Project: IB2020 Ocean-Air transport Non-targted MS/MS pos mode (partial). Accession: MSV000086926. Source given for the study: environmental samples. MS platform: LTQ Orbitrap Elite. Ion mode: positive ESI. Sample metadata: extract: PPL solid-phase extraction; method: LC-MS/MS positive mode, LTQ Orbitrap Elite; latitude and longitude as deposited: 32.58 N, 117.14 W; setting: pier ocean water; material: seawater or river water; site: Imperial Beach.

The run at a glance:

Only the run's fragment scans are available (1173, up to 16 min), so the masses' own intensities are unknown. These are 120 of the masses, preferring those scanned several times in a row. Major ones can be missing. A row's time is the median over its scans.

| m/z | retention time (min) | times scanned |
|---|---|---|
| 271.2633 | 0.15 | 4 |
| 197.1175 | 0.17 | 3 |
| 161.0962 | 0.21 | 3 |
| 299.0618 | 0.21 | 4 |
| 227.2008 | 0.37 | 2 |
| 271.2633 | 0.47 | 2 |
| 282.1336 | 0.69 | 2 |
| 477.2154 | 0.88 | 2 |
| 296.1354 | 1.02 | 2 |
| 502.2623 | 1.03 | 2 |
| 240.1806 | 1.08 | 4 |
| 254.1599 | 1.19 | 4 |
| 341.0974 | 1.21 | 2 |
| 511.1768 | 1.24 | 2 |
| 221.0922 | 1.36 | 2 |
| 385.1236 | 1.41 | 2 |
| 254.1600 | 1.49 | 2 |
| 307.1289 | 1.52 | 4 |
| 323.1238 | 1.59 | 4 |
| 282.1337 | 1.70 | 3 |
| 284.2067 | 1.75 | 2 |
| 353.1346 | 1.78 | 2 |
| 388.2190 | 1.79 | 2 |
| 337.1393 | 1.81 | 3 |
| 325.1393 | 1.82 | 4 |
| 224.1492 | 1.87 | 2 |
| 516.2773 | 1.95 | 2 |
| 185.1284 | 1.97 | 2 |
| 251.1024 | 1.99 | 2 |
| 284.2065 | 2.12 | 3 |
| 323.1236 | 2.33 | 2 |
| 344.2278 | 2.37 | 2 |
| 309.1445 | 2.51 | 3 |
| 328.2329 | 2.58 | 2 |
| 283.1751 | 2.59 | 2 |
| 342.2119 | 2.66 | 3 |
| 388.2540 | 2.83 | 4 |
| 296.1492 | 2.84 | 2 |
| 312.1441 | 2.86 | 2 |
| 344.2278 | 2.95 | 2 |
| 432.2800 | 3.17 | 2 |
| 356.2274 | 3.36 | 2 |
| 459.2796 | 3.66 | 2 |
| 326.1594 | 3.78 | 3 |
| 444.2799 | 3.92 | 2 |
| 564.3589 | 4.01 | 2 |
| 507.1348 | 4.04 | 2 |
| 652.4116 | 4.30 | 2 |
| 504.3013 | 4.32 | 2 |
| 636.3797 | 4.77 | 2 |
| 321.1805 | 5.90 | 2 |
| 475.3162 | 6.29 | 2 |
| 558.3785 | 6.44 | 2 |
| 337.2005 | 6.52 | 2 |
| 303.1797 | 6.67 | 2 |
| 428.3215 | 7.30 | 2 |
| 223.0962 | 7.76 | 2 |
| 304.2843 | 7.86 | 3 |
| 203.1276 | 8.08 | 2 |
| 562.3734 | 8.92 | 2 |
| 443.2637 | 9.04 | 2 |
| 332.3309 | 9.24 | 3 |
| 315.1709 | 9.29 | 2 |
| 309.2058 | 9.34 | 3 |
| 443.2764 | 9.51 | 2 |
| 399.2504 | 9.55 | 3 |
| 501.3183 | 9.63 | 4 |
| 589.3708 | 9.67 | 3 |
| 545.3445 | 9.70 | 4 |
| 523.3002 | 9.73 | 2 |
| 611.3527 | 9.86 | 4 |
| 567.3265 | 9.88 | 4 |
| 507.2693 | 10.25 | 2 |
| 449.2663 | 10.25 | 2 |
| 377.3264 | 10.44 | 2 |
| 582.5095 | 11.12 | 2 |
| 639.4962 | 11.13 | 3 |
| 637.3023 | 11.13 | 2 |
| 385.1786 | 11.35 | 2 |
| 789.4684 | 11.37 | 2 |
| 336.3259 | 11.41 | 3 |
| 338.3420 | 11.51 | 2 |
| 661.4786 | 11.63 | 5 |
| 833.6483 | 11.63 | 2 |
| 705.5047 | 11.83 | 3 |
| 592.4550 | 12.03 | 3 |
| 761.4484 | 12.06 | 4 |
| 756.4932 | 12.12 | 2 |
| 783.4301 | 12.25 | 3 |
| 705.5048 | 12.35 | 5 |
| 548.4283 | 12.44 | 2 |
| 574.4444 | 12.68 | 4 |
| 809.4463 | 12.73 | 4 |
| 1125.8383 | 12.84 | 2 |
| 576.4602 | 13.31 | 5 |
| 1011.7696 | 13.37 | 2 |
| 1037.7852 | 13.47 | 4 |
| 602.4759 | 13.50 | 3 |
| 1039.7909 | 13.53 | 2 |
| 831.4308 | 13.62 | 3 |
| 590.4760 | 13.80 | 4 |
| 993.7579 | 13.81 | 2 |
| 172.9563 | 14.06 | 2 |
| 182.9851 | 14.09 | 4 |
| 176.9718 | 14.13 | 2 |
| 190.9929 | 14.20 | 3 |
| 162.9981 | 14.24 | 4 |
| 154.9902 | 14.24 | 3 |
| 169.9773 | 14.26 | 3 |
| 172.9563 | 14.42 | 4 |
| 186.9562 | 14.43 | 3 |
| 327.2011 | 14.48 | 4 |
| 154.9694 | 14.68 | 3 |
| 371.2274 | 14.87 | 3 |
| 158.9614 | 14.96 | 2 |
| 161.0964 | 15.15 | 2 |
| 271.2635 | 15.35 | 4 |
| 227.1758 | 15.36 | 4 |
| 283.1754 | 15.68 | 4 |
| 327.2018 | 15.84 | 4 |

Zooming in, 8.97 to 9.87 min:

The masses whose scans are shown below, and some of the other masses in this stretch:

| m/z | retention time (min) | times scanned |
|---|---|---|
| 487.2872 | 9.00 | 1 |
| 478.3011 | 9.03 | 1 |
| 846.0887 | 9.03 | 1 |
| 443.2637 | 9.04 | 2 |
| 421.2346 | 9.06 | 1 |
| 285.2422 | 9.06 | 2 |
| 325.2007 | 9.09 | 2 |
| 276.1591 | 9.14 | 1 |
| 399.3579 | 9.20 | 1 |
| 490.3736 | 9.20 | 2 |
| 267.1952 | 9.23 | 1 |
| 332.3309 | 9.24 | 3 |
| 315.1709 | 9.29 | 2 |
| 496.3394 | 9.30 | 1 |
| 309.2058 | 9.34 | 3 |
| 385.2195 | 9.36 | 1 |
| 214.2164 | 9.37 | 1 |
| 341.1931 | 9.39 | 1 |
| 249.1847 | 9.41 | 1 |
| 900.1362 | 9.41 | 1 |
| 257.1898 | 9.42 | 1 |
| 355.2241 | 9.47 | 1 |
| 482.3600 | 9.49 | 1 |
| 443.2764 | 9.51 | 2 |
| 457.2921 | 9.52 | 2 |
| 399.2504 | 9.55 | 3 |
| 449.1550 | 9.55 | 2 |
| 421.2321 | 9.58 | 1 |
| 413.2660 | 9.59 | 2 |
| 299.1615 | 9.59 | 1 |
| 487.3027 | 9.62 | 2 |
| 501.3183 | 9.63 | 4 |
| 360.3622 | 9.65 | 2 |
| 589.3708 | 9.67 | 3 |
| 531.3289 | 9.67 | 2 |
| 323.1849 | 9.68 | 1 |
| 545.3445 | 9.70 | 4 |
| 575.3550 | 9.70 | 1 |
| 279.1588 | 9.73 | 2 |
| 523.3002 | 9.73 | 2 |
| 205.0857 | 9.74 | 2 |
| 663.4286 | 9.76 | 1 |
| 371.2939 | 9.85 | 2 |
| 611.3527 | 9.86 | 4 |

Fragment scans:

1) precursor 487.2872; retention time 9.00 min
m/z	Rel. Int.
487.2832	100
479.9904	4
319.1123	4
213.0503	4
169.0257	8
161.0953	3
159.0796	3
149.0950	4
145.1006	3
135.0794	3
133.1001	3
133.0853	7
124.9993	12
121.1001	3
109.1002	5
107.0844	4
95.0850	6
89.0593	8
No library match. No formula scored well. By mass alone: 149.0950 C10H13O+, 145.1006 C11H13+, 135.0794 C9H11O+, 133.1001 C10H13+, 133.0853 C6H13O3+, 121.1001 C9H13+, 109.1002 C8H13+, 95.0850 C7H11+, 89.0593 C4H9O2+.

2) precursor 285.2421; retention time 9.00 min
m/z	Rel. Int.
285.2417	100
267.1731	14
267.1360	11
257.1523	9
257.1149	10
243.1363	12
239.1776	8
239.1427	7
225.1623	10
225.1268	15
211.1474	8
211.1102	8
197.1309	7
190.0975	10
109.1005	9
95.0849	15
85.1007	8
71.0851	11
Composition C17H33O3+; not identified further. This scan alone may not settle the call.

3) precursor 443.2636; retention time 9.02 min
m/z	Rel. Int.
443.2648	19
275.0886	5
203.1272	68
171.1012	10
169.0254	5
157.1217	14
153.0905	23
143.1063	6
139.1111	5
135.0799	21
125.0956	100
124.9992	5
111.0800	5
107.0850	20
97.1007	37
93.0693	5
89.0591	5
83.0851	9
C23H39O8+; most likely C23H38O8 as [M+H]+. No structure assigned.
Peak formulas, by exact mass: 83.0851 C6H11+; 89.0591 C4H9O2+; 93.0693 C7H9+; 97.1007 C7H13+; 107.0850 C8H11+; 111.0800 C7H11O+; 125.0956 C8H13O+; 135.0799 C9H11O+; 139.1111 C9H15O+; 143.1063 C8H15O2+; 153.0905 C9H13O2+; 157.1217 C9H17O2+; 171.1012 C9H15O3+; 203.1272 C10H19O4+; 443.2648 precursor

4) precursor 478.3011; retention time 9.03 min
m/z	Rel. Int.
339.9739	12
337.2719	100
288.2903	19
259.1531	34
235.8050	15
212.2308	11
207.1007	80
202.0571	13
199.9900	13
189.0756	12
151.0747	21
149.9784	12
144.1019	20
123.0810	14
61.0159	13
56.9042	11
Composition C23H44NO9+; not identified further. Another ion of the same compound would help confirm this.
Peak formulas, by exact mass: 151.0747 C9H11O2+; 189.0756 C8H13O5+; 207.1007 C12H15O3+; 259.1531 C13H23O5+; 337.2719 C21H37O3+ loss of C2H7NO6

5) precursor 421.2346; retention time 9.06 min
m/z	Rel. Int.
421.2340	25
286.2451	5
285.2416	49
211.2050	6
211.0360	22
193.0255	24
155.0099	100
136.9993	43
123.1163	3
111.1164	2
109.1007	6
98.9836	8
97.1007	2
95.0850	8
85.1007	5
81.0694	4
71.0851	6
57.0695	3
Probably LPG 14:0, C20H41O9P, as [M+H-2H2O]+.
Peak formulas, by exact mass: 71.0851 C5H11+; 85.1007 C6H13+; 95.0850 C7H11+; 98.9836 H4O4P+; 109.1007 C8H13+; 136.9993 C3H6O4P+; 155.0099 C3H8O5P+; 193.0255 C6H10O5P+; 211.0360 C6H12O6P+; 211.2050 C14H27O+; 285.2416 C17H33O3+ loss of C3H5O4P; 421.2340 precursor

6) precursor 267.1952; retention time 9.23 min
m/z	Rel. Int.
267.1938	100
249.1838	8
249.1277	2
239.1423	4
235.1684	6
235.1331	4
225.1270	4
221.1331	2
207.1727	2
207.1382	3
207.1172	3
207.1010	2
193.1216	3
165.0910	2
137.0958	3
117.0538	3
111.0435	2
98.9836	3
C16H27O3+; most likely C16H26O3 as [M+H]+. No structure assigned.

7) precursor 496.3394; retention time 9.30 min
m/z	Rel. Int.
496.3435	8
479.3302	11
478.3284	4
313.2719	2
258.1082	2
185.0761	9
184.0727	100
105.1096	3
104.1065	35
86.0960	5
[M+H]+ of LPC 16:0, C24H50NO7P (rule-based lipid annotation). Branching and the place of the chain on the backbone are not determined.
Peak formulas, by exact mass: 86.0960 C5H12N+; 104.1065 C5H14NO+; 184.0727 C5H15NO4P+; 496.3435 precursor

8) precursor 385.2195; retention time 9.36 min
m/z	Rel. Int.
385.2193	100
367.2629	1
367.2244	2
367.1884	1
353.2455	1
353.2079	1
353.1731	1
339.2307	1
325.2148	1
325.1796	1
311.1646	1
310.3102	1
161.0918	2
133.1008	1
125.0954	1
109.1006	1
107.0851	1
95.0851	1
Best ion formula, uncertain: C18H34NaO7+. Another ion of the same compound would help confirm this.

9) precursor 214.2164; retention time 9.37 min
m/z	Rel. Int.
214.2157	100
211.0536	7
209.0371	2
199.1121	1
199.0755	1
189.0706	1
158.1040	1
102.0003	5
Composition C13H28NO+; not identified further. This scan alone may not settle the call.

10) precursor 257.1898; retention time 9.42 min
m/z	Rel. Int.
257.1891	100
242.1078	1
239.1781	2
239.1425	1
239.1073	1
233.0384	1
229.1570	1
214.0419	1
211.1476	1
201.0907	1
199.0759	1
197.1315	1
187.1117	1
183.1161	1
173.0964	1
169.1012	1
Composition C18H25O+; not identified further.
Peak formulas, by exact mass: 169.1012 C13H13+ loss of C5H12O; 183.1161 C14H15+ loss of C4H10O; 187.1117 C13H15O+ loss of C5H10; 197.1315 C15H17+ loss of C3H8O; 211.1476 C16H19+ loss of C2H6O; 229.1570 C16H21O+ loss of C2H4; 239.1781 C18H23+ loss of H2O; 257.1891 precursor

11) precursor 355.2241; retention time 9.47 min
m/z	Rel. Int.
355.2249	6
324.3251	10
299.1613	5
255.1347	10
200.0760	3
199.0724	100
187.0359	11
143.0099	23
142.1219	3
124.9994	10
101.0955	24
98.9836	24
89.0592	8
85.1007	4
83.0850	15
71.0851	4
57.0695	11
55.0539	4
C16H36O6P+; most likely C16H35O6P as [M+H]+. No structure assigned. Class: Organic phosphoric acids and derivatives.
Peak formulas, by exact mass: 55.0539 C4H7+; 57.0695 C4H9+; 71.0851 C5H11+; 83.0850 C6H11+; 89.0592 C4H9O2+; 98.9836 H4O4P+; 101.0955 C6H13O+; 124.9994 C2H6O4P+; 143.0099 C2H8O5P+; 187.0359 C4H12O6P+ loss of C12H24; 199.0724 C6H16O5P+ loss of C10H20O; 255.1347 C10H24O5P+ loss of C6H12O; 299.1613 C12H28O6P+ loss of C4H8; 355.2249 precursor
Chance of each structure for C16H35O6P [M+H]+: CCCCOCCOP(=O)(OCCCC)OCCOCCCC (in silico): 0.22; none of these: 0.78

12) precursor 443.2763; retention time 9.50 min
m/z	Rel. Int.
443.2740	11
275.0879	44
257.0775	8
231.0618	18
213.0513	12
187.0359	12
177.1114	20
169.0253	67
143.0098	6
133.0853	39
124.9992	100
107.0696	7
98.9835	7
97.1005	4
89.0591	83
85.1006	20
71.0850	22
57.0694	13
Tentatively CCCCCCCCCCCCOCCOCCOCCOCCOP(=O)(O)O or a related isomer (C20H43O8P, [M+H]+). Class: Organic phosphoric acids and derivatives.
Peak formulas, by exact mass: 57.0694 C4H9+; 71.0850 C5H11+; 85.1006 C6H13+; 89.0591 C4H9O2+; 97.1005 C7H13+; 98.9835 H4O4P+; 107.0696 C4H11O3+; 124.9992 C2H6O4P+; 133.0853 C6H13O3+; 143.0098 C2H8O5P+; 169.0253 C4H10O5P+; 177.1114 C8H17O4+; 187.0359 C4H12O6P+; 213.0513 C6H14O6P+; 231.0618 C6H16O7P+; 257.0775 C8H18O7P+ loss of C12H26O; 275.0879 C8H20O8P+ loss of C12H24; 443.2740 precursor

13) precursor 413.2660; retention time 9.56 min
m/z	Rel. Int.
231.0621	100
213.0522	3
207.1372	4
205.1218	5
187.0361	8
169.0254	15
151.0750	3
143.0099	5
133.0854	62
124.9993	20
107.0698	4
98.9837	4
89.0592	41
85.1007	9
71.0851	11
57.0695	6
Tentatively 2-[2-(2-tridecoxyethoxy)ethoxy]ethyl dihydrogen phosphate, CCCCCCCCCCCCCOCCOCCOCCOP(=O)(O)O or a related isomer (C19H41O7P, [M+H]+).
Peak formulas, by exact mass: 57.0695 C4H9+; 71.0851 C5H11+; 85.1007 C6H13+; 89.0592 C4H9O2+; 107.0698 C4H11O3+; 124.9993 C2H6O4P+; 133.0854 C6H13O3+; 143.0099 C2H8O5P+; 169.0254 C4H10O5P+; 187.0361 C4H12O6P+; 205.1218 C13H17O2+; 207.1372 C13H19O2+; 231.0621 C6H16O7P+ loss of C13H26
Chance of each structure for C19H41O7P [M+H]+: 2-[2-(2-tridecoxyethoxy)ethoxy]ethyl dihydrogen phosphate, CCCCCCCCCCCCCOCCOCCOCCOP(=O)(O)O: 0.37; CC(C)CCCCCCCCCCOCCOCCOCCOP(=O)(O)O: 0.23; CCCCCCCCCCCCCOP(=O)(O)OCCOCCOCCO: 0.03; none of these: 0.37

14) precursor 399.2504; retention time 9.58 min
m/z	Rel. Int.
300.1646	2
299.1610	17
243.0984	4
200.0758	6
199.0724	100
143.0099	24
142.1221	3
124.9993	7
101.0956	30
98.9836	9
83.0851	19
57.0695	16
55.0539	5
Level 2: Tri(butoxyethyl)phosphate | C18H39O7P | [M+H]+ | CCCCOCCOP(=O)(OCCOCCCC)OCCOCCCC.
Peak formulas, by exact mass: 57.0695 C4H9+; 83.0851 C6H11+; 98.9836 H4O4P+; 101.0956 C6H13O+; 124.9993 C2H6O4P+; 143.0099 C2H8O5P+; 199.0724 C6H16O5P+; 243.0984 C8H20O6P+ loss of C10H20O; 299.1610 C12H28O6P+ loss of C6H12O

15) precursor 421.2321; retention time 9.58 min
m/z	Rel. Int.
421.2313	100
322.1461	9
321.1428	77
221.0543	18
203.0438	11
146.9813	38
Elutes with scan 14, and together they fit one molecule, C18H39O7P, as [M+H]+ there and [M+Na]+ here. So this ion is probably C18H39NaO7P+.
Peak formulas, by exact mass: 146.9813 C2H5NaO4P+; 203.0438 C6H13NaO4P+; 221.0543 C6H15NaO5P+; 321.1428 C12H27NaO6P+ loss of C6H12O; 421.2313 precursor
Chance of each structure for C18H39O7P [M+Na]+: Tri(butoxyethyl)phosphate, CCCCOCCOP(=O)(OCCOCCCC)OCCOCCCC: 0.17; none of these: 0.83

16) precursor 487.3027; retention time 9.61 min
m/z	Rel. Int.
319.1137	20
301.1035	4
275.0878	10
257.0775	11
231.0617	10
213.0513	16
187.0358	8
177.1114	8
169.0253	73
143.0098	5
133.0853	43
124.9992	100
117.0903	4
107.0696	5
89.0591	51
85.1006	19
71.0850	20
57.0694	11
Tentatively CCCCCCCCCCCCOCCOCCOCCOCCOCCOP(=O)(O)O or a related isomer (C22H47O9P, [M+H]+). Class: Organic phosphoric acids and derivatives.
Peak formulas, by exact mass: 57.0694 C4H9+; 71.0850 C5H11+; 85.1006 C6H13+; 89.0591 C4H9O2+; 107.0696 C4H11O3+; 124.9992 C2H6O4P+; 133.0853 C6H13O3+; 143.0098 C2H8O5P+; 169.0253 C4H10O5P+; 177.1114 C8H17O4+; 187.0358 C4H12O6P+; 213.0513 C6H14O6P+; 231.0617 C6H16O7P+; 257.0775 C8H18O7P+; 275.0878 C8H20O8P+; 319.1137 C10H24O9P+ loss of C12H24

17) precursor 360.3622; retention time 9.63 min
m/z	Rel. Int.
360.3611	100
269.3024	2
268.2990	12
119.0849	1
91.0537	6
[M]+ of C25H46N: Cetalkonium, CCCCCCCCCCCCCCCC[N+](C)(C)Cc1ccccc1, or an isomer much like it. Class: Benzene and substituted derivatives.
Peak formulas, by exact mass: 91.0537 C7H7+; 119.0849 C9H11+; 268.2990 C18H38N+ loss of C7H8; 360.3611 precursor

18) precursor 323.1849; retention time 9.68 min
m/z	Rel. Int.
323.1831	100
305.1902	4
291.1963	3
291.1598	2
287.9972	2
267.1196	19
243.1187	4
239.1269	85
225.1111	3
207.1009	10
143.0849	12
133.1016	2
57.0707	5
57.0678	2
C18H27O5+; most likely C18H26O5 as [M+H]+. No structure assigned. This scan alone may not settle the call.
Peak formulas, by exact mass: 143.0849 C11H11+ loss of C7H16O5; 207.1009 C12H15O3+ loss of C6H12O2; 239.1269 C13H19O4+ loss of C5H8O; 323.1831 precursor

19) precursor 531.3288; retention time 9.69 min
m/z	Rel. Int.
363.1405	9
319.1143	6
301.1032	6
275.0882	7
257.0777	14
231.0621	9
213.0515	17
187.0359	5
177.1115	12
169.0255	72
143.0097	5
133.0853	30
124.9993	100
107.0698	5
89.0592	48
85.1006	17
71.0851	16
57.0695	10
C24H52O10P+; most likely C24H51O10P as [M+H]+. No structure assigned.
Peak formulas, by exact mass: 57.0695 C4H9+; 71.0851 C5H11+; 85.1006 C6H13+; 89.0592 C4H9O2+; 107.0698 C4H11O3+; 124.9993 C2H6O4P+; 133.0853 C6H13O3+; 143.0097 C2H8O5P+; 169.0255 C4H10O5P+; 177.1115 C8H17O4+; 187.0359 C4H12O6P+; 213.0515 C6H14O6P+; 231.0621 C6H16O7P+; 257.0777 C8H18O7P+; 275.0882 C8H20O8P+; 301.1032 C10H22O8P+; 319.1143 C10H24O9P+; 363.1405 C12H28O10P+ loss of C12H24
Chance of each structure for C24H51O10P [M+H]+: CCCCCCCCCCCCOCCOCCOCCOCCOCCOCCOP(=O)(O)O (in silico): 0.21; none of these: 0.79

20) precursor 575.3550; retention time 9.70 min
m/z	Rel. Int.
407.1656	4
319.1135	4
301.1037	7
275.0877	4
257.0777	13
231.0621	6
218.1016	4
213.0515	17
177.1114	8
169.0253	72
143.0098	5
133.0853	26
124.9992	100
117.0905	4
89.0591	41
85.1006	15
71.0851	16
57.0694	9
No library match. Ranked ion formulas (unconfirmed): C31H52NaO8+, score 0.33. By mass alone: 133.0853 C6H13O3+, 89.0591 C4H9O2+, 85.1006 C6H13+, 71.0851 C5H11+, 57.0694 C4H9+.

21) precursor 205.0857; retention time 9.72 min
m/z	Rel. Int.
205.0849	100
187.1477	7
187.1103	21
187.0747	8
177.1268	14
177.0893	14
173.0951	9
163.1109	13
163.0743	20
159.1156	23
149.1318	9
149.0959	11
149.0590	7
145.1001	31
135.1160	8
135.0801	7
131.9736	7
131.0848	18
Composition C12H13O3+; not identified further. May be an in-source fragment.
Peak formulas, by exact mass: 131.0848 C10H11+ loss of C2H2O3; 135.0801 C9H11O+ loss of C3H2O2; 149.0590 C9H9O2+ loss of C3H4O; 149.0959 C10H13O+ loss of C2O2; 163.0743 C10H11O2+ loss of C2H2O; 177.0893 C11H13O2+ loss of CO; 187.0747 C12H11O2+ loss of H2O; 205.0849 precursor

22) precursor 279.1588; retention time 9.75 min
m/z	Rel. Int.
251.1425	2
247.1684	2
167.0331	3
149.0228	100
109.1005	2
Composition C16H23O4+; not identified further.
Peak formulas, by exact mass: 149.0228 C8H5O3+ loss of C8H18O

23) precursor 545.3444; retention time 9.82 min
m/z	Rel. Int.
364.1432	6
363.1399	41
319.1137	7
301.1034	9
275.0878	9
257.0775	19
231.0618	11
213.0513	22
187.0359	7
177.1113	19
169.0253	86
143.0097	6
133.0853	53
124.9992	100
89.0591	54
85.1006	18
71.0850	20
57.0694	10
Tentatively CCCCCCCCCCCCCOCCOCCOCCOCCOCCOCCOP(=O)(O)O or a related isomer (C25H53O10P, [M+H]+).
Peak formulas, by exact mass: 57.0694 C4H9+; 71.0850 C5H11+; 85.1006 C6H13+; 89.0591 C4H9O2+; 124.9992 C2H6O4P+; 133.0853 C6H13O3+; 143.0097 C2H8O5P+; 169.0253 C4H10O5P+; 177.1113 C8H17O4+; 187.0359 C4H12O6P+; 213.0513 C6H14O6P+; 231.0618 C6H16O7P+; 257.0775 C8H18O7P+; 275.0878 C8H20O8P+; 301.1034 C10H22O8P+; 319.1137 C10H24O9P+; 363.1399 C12H28O10P+ loss of C13H26
Chance of each structure for C25H53O10P [M+H]+: CCCCCCCCCCCCCOCCOCCOCCOCCOCCOCCOP(=O)(O)O: 0.18; CC(C)CCCCCCCCCCOCCOCCOCCOCCOCCOCCOP(=O)(O)O: 0.08; none of these: 0.74

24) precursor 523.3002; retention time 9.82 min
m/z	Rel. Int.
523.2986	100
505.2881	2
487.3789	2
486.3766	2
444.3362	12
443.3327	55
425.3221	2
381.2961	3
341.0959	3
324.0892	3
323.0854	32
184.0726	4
C23H49NaO9P+; most likely C23H49O9P as [M+Na]+. No structure assigned. Class: Organic phosphoric acids and derivatives.
Peak formulas, by exact mass: 323.0854 C10H21NaO8P+; 341.0959 C10H23NaO9P+ loss of C13H26; 381.2961 C21H42NaO4+ loss of C2H7O5P; 443.3327 C23H48NaO6+ loss of HPO3; 523.2986 precursor
Chance of each structure for C23H49O9P [M+Na]+: CCCCCCCCCCCCCOCCOCCOCCOCCOCCOP(=O)(O)O: 0.32; CC(C)CCCCCCCCCCOCCOCCOCCOCCOCCOP(=O)(O)O (in silico): 0.05; none of these: 0.63

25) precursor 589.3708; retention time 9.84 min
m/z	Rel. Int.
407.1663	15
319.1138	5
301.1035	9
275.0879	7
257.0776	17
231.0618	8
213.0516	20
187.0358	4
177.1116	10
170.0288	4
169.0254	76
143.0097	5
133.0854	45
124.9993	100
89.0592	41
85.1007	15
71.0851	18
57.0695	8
C27H58O11P+; most likely C27H57O11P as [M+H]+. No structure assigned. Class: Organic phosphoric acids and derivatives.
Peak formulas, by exact mass: 57.0695 C4H9+; 71.0851 C5H11+; 85.1007 C6H13+; 89.0592 C4H9O2+; 124.9993 C2H6O4P+; 133.0854 C6H13O3+; 143.0097 C2H8O5P+; 169.0254 C4H10O5P+; 177.1116 C8H17O4+; 213.0516 C6H14O6P+; 231.0618 C6H16O7P+; 257.0776 C8H18O7P+; 275.0879 C8H20O8P+; 301.1035 C10H22O8P+; 319.1138 C10H24O9P+; 407.1663 C14H32O11P+ loss of C13H26
Chance of each structure for C27H57O11P [M+H]+: CCCCCCCCCCCCCOCCOCCOCCOCCOCCOCCOCCOP(=O)(O)O (in silico): 0.06; CC(C)CCCCCCCCCCOCCOCCOCCOCCOCCOCCOCCOP(=O)(O)O (in silico): 0.04; none of these: 0.90

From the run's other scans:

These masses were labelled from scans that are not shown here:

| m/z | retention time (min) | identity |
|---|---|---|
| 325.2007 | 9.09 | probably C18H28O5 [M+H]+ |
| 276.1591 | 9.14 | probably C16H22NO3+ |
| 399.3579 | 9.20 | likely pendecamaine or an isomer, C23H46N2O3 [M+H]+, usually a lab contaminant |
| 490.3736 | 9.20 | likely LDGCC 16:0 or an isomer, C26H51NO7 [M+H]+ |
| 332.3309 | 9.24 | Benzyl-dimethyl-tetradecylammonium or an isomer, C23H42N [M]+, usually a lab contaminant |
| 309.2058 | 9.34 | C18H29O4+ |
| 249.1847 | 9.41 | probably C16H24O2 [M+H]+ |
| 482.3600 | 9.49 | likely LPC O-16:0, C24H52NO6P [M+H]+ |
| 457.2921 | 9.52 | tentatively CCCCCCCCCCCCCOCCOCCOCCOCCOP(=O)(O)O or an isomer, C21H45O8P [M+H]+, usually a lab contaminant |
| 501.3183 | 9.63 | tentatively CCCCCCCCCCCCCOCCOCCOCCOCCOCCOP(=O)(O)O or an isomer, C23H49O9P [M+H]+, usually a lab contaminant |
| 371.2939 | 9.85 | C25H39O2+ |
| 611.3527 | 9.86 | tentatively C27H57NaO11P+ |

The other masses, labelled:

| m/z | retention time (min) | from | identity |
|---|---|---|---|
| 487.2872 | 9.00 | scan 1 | unlabelled |
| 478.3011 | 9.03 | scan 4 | probably C23H44NO9+ |
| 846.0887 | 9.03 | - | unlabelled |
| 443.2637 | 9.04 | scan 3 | probably C23H38O8 [M+H]+ |
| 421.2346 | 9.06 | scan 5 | likely LPG 14:0, C20H41O9P [M+H-2H2O]+ |
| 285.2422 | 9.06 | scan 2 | probably C17H33O3+ |
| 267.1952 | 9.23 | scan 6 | probably C16H26O3 [M+H]+ |
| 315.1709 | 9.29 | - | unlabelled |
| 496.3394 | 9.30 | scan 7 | LPC 16:0, C24H50NO7P [M+H]+ |
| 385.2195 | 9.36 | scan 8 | tentatively C18H34NaO7+ |
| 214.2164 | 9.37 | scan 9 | probably C13H28NO+ |
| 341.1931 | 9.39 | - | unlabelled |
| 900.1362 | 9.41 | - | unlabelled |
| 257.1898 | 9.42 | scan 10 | C18H25O+ |
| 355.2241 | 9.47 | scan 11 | probably C16H35O6P [M+H]+, in a PEG-type series, so probably a contaminant |
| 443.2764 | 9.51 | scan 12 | tentatively CCCCCCCCCCCCOCCOCCOCCOCCOP(=O)(O)O or an isomer, C20H43O8P [M+H]+, usually a lab contaminant |
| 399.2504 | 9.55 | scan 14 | putatively Tri(butoxyethyl)phosphate, C18H39O7P [M+H]+, usually a lab contaminant |
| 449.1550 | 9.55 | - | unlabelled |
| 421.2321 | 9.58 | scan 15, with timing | probably [M+Na]+ of the molecule that gives 399.2504 (putatively Tri(butoxyethyl)phosphate), usually a lab contaminant |
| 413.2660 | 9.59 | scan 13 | tentatively 2-[2-(2-tridecoxyethoxy)ethoxy]ethyl dihydrogen phosphate or an isomer, C19H41O7P [M+H]+, usually a lab contaminant |
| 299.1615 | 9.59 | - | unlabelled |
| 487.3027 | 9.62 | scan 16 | tentatively CCCCCCCCCCCCOCCOCCOCCOCCOCCOP(=O)(O)O or an isomer, C22H47O9P [M+H]+, usually a lab contaminant |
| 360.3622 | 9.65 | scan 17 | Cetalkonium or an isomer, C25H46N [M]+, usually a lab contaminant |
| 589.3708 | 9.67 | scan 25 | probably C27H57O11P [M+H]+, in a PEG-type series, so probably a contaminant |
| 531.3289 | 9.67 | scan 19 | probably C24H51O10P [M+H]+, in a PEG-type series, so probably a contaminant |
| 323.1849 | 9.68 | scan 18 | probably C18H26O5 [M+H]+ |
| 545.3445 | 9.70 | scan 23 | tentatively CCCCCCCCCCCCCOCCOCCOCCOCCOCCOCCOP(=O)(O)O or an isomer, C25H53O10P [M+H]+, usually a lab contaminant |
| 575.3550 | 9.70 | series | likely an ethoxylated polymer, in a series with steps of C2H4O |
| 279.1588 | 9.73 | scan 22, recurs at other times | C16H23O4+ (perhaps background, or a peak's tail) |
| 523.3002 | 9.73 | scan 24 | probably C23H49O9P [M+Na]+ |
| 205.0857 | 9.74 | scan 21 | C12H13O3+ |
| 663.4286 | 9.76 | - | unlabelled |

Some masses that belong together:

- At 9.55 min, 2 masses probably come from one molecule, putatively Tri(butoxyethyl)phosphate (C18H39O7P), usually a lab contaminant: 399.2504 [M+H]+ and 421.2321 [M+Na]+.